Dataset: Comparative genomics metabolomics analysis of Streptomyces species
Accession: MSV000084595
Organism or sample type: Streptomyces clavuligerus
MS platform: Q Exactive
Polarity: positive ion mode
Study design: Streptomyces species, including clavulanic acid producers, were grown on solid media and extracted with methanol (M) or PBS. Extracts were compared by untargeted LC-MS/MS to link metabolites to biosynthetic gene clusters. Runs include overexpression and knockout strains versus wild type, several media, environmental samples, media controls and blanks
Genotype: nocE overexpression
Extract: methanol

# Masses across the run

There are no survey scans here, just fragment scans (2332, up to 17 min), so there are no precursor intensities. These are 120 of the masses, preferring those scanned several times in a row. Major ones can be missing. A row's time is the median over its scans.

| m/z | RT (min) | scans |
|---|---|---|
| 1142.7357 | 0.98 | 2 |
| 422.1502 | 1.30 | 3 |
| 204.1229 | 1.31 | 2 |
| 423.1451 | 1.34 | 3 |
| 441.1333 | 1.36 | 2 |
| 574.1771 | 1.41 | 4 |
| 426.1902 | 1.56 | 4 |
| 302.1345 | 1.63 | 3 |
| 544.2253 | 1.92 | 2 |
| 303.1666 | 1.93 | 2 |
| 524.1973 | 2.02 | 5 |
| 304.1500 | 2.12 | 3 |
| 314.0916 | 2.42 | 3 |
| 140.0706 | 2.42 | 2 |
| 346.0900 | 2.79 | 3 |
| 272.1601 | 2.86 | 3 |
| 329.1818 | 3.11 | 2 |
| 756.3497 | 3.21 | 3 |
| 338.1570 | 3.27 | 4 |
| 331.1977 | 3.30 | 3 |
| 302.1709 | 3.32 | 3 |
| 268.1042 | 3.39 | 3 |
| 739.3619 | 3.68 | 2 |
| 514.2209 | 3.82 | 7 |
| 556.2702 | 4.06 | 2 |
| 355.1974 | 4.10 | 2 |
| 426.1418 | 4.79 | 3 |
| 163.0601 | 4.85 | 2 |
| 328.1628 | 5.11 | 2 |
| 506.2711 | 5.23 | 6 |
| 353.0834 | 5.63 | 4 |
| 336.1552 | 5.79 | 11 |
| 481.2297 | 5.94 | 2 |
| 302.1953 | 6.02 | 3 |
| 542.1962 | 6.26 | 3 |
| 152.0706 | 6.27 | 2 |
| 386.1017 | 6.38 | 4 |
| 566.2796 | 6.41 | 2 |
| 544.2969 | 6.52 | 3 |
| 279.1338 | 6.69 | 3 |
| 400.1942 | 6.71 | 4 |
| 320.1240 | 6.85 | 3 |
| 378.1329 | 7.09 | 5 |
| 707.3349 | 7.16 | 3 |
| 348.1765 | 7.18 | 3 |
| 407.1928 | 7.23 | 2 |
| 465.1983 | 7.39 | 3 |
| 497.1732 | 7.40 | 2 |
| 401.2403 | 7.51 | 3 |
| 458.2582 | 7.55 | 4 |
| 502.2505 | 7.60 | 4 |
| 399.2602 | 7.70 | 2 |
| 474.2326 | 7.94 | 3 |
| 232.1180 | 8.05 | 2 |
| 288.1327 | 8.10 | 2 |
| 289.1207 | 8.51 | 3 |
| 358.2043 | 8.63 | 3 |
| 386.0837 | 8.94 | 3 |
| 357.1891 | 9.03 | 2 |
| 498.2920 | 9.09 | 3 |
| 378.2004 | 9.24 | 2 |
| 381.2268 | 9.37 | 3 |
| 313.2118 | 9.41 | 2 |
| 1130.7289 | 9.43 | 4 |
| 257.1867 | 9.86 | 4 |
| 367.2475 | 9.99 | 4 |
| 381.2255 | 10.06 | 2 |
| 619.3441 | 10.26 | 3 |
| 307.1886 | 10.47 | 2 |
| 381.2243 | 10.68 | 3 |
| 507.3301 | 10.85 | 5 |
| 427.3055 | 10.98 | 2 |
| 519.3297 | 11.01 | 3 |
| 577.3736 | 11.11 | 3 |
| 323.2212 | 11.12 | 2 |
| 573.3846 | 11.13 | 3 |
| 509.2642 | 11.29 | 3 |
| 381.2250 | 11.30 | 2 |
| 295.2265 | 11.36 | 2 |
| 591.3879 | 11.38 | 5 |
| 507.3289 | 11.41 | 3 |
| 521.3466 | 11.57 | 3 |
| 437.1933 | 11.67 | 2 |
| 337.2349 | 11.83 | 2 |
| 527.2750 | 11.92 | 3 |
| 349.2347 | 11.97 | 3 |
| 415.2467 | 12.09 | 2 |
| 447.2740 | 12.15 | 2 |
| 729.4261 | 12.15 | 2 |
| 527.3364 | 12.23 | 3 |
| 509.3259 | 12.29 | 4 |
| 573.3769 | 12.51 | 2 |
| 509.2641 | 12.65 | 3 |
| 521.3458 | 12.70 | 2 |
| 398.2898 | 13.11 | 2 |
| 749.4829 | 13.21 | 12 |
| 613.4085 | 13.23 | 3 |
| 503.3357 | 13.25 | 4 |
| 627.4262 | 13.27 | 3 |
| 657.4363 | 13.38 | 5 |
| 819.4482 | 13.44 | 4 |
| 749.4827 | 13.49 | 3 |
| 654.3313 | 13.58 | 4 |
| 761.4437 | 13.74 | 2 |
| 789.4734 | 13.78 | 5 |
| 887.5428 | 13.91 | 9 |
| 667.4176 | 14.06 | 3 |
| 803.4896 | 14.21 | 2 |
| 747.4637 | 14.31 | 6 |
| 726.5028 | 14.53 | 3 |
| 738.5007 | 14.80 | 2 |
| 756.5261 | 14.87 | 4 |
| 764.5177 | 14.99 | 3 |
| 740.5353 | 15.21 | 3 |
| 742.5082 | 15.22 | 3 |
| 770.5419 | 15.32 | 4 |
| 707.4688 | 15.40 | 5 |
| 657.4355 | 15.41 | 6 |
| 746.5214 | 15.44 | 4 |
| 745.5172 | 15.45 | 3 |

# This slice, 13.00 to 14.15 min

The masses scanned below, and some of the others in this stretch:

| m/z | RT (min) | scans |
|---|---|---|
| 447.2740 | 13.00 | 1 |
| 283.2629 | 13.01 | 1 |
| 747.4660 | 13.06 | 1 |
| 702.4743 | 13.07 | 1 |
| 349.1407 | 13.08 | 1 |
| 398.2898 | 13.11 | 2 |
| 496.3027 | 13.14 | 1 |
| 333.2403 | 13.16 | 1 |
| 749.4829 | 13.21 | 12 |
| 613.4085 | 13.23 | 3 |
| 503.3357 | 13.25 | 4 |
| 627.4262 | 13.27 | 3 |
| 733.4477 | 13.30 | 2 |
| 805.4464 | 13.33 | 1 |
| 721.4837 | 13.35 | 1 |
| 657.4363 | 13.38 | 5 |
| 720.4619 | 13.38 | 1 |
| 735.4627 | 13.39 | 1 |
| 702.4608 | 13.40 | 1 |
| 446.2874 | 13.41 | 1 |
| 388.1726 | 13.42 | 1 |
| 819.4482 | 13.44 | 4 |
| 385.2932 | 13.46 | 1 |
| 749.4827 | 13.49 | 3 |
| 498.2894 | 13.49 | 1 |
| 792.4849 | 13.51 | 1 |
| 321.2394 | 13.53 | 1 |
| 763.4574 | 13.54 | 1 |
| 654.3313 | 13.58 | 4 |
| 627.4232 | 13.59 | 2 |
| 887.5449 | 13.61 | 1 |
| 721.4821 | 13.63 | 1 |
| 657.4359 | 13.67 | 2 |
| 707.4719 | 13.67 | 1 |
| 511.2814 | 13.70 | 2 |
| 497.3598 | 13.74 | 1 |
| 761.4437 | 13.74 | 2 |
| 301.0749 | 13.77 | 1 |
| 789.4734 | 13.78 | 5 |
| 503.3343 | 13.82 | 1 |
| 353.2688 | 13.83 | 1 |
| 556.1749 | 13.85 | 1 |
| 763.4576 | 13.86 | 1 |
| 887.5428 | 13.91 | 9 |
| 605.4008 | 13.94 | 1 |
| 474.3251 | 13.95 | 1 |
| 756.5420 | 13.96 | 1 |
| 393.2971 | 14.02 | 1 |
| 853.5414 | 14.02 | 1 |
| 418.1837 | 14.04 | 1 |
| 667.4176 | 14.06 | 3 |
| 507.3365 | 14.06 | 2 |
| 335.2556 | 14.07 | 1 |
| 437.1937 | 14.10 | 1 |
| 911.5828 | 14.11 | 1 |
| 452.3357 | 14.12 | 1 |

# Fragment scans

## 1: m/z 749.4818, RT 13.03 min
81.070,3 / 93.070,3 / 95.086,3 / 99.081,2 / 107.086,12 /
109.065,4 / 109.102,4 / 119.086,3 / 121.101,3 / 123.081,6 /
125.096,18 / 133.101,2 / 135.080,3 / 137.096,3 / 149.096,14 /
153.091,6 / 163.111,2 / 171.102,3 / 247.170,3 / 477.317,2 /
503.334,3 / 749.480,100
Small ions: 149.096 C10H13O+, 125.096 C8H13O+, 123.081 C8H11O+, 109.102 C8H13+, 107.086 C8H11+. Formula candidates: C40H70NaO11+, score 0.10. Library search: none.

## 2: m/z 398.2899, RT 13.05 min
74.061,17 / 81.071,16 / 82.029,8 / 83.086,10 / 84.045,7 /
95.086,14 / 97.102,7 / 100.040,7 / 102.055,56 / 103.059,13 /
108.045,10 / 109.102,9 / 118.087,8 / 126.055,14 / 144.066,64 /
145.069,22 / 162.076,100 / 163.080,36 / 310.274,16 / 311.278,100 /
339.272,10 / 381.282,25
Fragment formulas: 162.076 C6H12NO4+, 144.066 C6H10NO3+. Likely formula C22H39NO5 ([M+H]+, ion C22H40NO5+). (p = 0.76)

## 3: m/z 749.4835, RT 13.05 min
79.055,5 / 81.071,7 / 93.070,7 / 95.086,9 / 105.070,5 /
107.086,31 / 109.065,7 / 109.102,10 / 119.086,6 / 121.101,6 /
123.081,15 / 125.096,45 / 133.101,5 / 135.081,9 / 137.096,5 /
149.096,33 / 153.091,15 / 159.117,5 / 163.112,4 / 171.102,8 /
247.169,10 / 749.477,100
Formula candidates: C42H69O11+, score 0.76. If right, neutral C42H68O11, [M+H]+. Under C42H69O11+: fragment formulas: 149.096 C10H13O+, 125.096 C8H13O+, 107.086 C8H11+. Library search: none.

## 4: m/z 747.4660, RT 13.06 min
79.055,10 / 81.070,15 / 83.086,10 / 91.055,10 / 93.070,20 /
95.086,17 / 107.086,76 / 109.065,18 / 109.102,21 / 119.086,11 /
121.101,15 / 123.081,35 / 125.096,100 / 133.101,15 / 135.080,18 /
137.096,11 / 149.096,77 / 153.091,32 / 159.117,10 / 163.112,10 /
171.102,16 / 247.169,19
Tentative composition C42H67O11+. This scan alone may not settle the call. (p = 0.77)

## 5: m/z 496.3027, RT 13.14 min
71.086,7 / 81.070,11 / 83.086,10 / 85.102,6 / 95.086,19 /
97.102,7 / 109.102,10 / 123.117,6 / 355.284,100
The ion is C23H47NO8P+. (p = 1.00)

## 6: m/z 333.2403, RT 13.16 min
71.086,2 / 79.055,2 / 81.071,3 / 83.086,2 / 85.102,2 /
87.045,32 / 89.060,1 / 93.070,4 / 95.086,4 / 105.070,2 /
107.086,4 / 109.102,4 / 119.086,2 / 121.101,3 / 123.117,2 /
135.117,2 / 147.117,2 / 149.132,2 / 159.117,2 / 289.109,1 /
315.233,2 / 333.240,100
The ion is C19H34NaO3+. Another ion of the same compound would help confirm this. (p = 0.90)

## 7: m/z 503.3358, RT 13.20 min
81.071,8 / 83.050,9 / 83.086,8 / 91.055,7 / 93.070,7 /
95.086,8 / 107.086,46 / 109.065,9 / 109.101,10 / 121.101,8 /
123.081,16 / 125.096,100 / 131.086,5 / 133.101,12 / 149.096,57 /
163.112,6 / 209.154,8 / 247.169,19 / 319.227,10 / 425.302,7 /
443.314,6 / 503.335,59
Precursor ion composition C30H47O6+; no structure assigned.

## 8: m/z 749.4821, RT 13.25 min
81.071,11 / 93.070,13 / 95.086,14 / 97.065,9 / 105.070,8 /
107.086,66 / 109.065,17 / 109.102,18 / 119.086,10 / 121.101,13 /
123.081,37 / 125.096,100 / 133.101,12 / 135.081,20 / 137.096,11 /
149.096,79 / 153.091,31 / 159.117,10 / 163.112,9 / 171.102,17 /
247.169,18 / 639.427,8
Fragments: 149.096 C10H13O+, 125.096 C8H13O+. The ion is C42H69O11+. (p = 0.96)

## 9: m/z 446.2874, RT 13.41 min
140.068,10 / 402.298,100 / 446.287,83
Likely formula C24H41NO5 ([M+Na]+, ion C24H41NNaO5+). (p = 0.96)

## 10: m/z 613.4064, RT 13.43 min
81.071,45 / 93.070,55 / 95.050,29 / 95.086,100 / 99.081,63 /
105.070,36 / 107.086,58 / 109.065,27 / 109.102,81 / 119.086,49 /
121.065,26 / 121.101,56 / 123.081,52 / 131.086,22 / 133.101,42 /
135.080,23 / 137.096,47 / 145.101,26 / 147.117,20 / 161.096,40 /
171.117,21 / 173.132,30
Small ions: 121.101 C9H13+, 109.102 C8H13+, 107.086 C8H11+, 99.081 C6H11O+, 95.086 C7H11+. Formula candidates: C30H62O10P+, score 0.14; C35H58NaO7+, score 0.09; C32H57N2O9+, score 0.09. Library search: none.

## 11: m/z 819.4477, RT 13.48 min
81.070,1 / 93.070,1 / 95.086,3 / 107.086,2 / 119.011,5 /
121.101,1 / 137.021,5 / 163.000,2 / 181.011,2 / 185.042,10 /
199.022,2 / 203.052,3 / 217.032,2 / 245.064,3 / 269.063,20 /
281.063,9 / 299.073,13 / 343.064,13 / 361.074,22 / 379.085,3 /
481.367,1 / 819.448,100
Assigned product ions: 361.074 C12H18NaO11+, 269.063 C10H14NaO7+. Likely formula C42H68O14 ([M+Na]+, ion C42H68NaO14+). (p = 0.97).
Possible structures for C42H68O14 [M+Na]+ (probability): Soyasaponin III, CC1(C)CC(O)C2(C)CCC3(C)C(=CCC4C5(C)CCC(OC6OC(C(=O)O)C(O)C(O)C6OC6OC(CO)C(O)C(O)C6O)C(C)(CO)C5CCC43C)C2C1 0.47 | CC1(C)CCC2(CO)C(O)CC3(C)C(=CCC4C5(C)CCC(OC6OC(C(=O)O)C(O)C(O)C6OC6OC(CO)C(O)C(O)C6O)C(C)(C)C5CCC43C)C2C1 0.05 | CC1(C)CCC2(C(=O)O)CCC3(C)C(CCC4C5(C)CCCC(C)(OC6OC(C(=O)O)C(O)C(O)C6OC6OC(CO)C(O)C(O)C6O)C5CCC43C)C2(C)C1 0.04 | not listed 0.44

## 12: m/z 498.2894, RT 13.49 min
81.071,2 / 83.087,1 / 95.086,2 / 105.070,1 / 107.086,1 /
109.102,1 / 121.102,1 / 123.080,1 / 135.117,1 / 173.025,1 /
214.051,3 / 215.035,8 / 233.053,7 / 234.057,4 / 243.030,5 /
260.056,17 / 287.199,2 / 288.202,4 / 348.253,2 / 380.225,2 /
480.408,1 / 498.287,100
Small ions: 121.102 C9H13+, 105.070 C8H9+, 95.086 C7H11+. No formula scored well. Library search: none.

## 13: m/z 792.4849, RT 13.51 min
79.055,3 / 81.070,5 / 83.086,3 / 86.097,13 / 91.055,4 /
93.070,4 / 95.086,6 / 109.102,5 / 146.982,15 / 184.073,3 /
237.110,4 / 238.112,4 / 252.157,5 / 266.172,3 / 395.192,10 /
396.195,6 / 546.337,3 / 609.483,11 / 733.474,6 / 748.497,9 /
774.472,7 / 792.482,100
Precursor loses CO2 to 748.497. Small ions: 109.102 C8H13+, 95.086 C7H11+, 93.070 C7H9+, 91.055 C7H7+, 81.070 C6H9+. Commonly read as 91.055 (benzyl or tropylium), though other structures fit. No formula scored well. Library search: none.

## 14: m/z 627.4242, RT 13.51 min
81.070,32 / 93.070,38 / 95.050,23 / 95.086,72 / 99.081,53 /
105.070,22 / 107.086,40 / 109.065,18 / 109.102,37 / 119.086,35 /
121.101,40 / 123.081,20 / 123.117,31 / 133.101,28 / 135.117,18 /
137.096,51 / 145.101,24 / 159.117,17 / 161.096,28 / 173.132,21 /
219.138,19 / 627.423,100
Level 3: related to the [M+H]+ ion of carbenoxolone, CC1(C(=O)O)CCC2(C)CCC3(C)C(=CC(=O)C4C5(C)CCC(OC(=O)CCC(=O)O)C(C)(C)C5CCC43C)C2C1, with +C4H8 (+56.0626 Da). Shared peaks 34, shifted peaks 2. Ion C38H59O7+, neutral C38H58O7. The scaffold is a hypothesis.

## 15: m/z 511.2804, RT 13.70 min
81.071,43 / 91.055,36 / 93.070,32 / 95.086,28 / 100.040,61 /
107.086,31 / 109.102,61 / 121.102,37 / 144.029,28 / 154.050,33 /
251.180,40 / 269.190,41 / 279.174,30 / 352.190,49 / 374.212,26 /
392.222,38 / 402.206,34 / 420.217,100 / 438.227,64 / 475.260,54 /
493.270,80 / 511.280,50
Fragment formulas: 493.270 C29H37N2O5+, 438.227 C26H32NO5+, 420.217 C26H30NO4+, 100.040 C4H6NO2+. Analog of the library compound (CC(=O)C1C(C)CC2C1C=CC1C3CC=CC(=O)NCCC(O)c4[nH]c(O)c(c4O)C(=O)C=CC3CC12); mass difference +2.0157, +H2. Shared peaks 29, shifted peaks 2. That gives C29H38N2O6 ([M+H]+). The scaffold is a hypothesis.

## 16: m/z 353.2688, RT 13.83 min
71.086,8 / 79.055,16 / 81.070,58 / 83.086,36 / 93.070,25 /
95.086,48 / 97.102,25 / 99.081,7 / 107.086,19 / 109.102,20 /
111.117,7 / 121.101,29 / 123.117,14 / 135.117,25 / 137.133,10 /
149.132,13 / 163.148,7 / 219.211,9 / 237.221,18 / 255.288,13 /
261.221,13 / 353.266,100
[M+H]+ of C21H36O4. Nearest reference: MG 18:3; the fit is partial.

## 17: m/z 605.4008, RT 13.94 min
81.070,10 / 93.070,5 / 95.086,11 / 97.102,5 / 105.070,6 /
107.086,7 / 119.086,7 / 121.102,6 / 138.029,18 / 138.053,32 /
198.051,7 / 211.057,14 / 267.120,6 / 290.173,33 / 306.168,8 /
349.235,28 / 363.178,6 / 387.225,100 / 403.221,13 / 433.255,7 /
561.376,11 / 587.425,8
Small ions: 119.086 C9H11+, 107.086 C8H11+, 105.070 C8H9+, 95.086 C7H11+, 81.070 C6H9+. No formula scored well. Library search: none.

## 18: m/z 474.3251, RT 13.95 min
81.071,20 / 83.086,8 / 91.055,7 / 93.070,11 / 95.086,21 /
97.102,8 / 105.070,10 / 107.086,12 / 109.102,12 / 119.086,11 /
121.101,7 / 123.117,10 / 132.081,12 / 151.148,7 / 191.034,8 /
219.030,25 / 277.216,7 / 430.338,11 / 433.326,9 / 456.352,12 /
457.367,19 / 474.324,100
Small ions: 132.081 C9H10N+, 109.102 C8H13+, 107.086 C8H11+, 95.086 C7H11+, 93.070 C7H9+. No formula scored well. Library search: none.

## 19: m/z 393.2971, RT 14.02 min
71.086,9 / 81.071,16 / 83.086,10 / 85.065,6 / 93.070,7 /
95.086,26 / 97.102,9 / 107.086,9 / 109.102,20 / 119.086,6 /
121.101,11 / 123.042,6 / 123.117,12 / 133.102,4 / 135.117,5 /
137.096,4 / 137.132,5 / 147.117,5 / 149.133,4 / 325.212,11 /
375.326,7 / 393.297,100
A weak lead: MG 19:1, C22H42O4, [M+Na]+. (p = 0.65)

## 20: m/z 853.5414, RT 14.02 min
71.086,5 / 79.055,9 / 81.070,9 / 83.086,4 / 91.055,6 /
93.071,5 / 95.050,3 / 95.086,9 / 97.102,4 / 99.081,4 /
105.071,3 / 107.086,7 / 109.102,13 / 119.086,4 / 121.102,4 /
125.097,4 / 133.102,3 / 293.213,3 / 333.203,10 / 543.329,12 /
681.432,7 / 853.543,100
Small ions: 109.102 C8H13+, 107.086 C8H11+, 95.086 C7H11+, 81.070 C6H9+, 79.055 C6H7+. No formula scored well. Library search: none.

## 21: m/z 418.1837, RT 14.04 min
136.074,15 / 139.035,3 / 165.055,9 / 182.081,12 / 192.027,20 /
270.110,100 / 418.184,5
Assigned ions: 270.110 C14H17NNaO3+, 192.027 C7H7NNaO4+, 136.074 C6H11NNaO+. Likely formula C20H29NO7 ([M+Na]+, ion C20H29NNaO7+). (p = 0.87)

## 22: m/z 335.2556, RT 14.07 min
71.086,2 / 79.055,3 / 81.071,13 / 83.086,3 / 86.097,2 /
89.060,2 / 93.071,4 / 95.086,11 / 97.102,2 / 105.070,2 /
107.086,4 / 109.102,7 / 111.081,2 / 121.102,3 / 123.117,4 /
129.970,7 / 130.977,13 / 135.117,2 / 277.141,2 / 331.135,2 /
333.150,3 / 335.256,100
Small ions: 123.117 C9H15+, 121.102 C9H13+, 109.102 C8H13+, 107.086 C8H11+, 95.086 C7H11+. No formula scored well. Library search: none.

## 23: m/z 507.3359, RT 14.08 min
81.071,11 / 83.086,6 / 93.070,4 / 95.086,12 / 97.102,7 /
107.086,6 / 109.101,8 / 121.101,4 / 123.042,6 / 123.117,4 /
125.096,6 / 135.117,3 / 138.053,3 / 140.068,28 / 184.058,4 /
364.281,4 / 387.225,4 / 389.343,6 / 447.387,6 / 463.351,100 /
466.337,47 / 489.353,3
Small ions: 125.096 C8H13O+, 109.101 C8H13+, 107.086 C8H11+, 95.086 C7H11+, 83.086 C6H11+. No formula scored well. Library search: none.

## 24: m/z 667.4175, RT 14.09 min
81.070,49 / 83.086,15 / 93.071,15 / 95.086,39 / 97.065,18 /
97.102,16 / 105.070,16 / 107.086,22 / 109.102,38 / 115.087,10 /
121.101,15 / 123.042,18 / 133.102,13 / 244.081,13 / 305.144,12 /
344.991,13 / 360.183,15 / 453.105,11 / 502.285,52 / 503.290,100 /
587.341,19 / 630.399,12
Tentative composition C38H60NaO8+. This scan alone may not settle the call.

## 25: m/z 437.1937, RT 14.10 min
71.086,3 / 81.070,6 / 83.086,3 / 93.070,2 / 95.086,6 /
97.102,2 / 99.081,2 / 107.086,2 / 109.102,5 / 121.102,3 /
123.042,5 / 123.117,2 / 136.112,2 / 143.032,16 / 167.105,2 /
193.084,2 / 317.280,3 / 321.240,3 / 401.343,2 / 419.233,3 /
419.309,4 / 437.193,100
Fragment formulas: 143.032 C4H8NaO4+, 123.042 C5H8NaO2+, 109.102 C8H13+, 95.086 C7H11+, 81.070 C6H9+, 71.086 C5H11+. Tentative composition C24H30NaO6+. (p = 0.82)

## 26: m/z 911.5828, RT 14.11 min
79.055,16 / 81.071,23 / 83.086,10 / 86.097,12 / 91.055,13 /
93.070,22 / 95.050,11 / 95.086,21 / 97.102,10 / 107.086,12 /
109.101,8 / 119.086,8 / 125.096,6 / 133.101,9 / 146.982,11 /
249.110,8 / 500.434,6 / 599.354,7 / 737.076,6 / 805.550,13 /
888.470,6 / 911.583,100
Small ions: 107.086 C8H11+, 95.086 C7H11+, 95.050 C6H7O+, 93.070 C7H9+, 86.097 C5H12N+. Commonly read as 86.097 (leucine or isoleucine immonium), though other structures fit. No formula scored well. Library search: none.

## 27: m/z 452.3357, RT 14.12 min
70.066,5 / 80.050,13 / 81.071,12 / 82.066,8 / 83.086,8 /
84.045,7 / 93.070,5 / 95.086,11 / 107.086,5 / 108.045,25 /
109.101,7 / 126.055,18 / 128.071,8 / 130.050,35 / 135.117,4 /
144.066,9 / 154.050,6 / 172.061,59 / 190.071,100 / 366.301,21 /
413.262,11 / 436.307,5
Small ions: 172.061 C7H10NO4+, 144.066 C6H10NO3+, 130.050 C5H8NO3+, 126.055 C6H8NO2+, 108.045 C6H6NO+. No formula scored well. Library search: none.

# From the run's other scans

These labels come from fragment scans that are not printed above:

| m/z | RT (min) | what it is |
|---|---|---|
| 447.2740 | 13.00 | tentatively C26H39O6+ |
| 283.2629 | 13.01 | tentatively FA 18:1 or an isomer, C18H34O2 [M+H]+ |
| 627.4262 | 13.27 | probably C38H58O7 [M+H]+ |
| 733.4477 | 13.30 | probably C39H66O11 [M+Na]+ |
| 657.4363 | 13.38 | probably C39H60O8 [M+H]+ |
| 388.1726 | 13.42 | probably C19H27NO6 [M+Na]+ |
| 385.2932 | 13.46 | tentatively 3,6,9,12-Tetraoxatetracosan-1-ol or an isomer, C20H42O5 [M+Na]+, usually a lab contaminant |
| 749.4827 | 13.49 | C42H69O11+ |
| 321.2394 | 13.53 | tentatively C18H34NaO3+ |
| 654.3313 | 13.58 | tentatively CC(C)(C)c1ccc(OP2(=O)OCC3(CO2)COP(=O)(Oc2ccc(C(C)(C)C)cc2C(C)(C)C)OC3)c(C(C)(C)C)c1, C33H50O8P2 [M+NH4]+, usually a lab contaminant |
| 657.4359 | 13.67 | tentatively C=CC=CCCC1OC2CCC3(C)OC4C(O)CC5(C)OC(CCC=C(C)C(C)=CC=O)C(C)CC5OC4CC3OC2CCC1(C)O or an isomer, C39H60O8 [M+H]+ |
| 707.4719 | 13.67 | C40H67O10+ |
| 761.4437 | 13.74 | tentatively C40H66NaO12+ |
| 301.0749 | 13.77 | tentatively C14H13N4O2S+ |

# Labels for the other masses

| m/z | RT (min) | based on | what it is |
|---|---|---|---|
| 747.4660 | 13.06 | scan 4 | tentatively C42H67O11+ |
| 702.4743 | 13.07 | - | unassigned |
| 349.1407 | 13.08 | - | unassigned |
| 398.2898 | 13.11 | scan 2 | probably C22H39NO5 [M+H]+ |
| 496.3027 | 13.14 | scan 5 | C23H47NO8P+ |
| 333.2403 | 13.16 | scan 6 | probably C19H34NaO3+ |
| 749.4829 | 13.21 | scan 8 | C42H69O11+ |
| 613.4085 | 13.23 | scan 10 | unassigned |
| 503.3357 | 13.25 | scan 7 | C30H47O6+ |
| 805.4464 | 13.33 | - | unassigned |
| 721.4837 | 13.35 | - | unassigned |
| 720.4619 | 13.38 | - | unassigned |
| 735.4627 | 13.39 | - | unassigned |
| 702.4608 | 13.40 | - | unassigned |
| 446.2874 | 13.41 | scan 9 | probably C24H41NO5 [M+Na]+ |
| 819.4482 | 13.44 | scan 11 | probably C42H68O14 [M+Na]+ |
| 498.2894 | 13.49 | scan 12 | unassigned |
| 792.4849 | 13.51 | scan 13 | unassigned |
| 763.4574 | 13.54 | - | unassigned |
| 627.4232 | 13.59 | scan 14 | probably C38H58O7 [M+H]+ |
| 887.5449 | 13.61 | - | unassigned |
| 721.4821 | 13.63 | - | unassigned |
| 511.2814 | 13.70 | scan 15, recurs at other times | probably C29H38N2O6 [M+H]+ (perhaps background, or a peak's tail) |
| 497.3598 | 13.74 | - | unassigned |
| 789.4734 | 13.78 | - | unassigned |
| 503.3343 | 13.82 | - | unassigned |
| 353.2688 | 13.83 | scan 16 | tentatively MG 18:3 or an isomer, C21H36O4 [M+H]+ |
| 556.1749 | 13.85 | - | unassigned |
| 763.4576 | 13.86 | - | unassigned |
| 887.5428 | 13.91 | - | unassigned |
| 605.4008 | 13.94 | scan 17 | unassigned |
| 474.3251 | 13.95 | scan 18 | unassigned |
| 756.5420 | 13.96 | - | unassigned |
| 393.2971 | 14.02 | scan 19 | tentatively MG 19:1, C22H42O4 [M+Na]+ |
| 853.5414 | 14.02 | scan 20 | unassigned |
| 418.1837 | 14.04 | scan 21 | probably C20H29NO7 [M+Na]+ |
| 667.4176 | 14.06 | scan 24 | tentatively C38H60NaO8+ |
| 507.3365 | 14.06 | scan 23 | unassigned |
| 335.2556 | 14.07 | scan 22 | unassigned |
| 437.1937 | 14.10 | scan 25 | tentatively C24H30NaO6+ |
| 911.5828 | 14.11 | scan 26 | unassigned |
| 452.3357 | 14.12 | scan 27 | unassigned |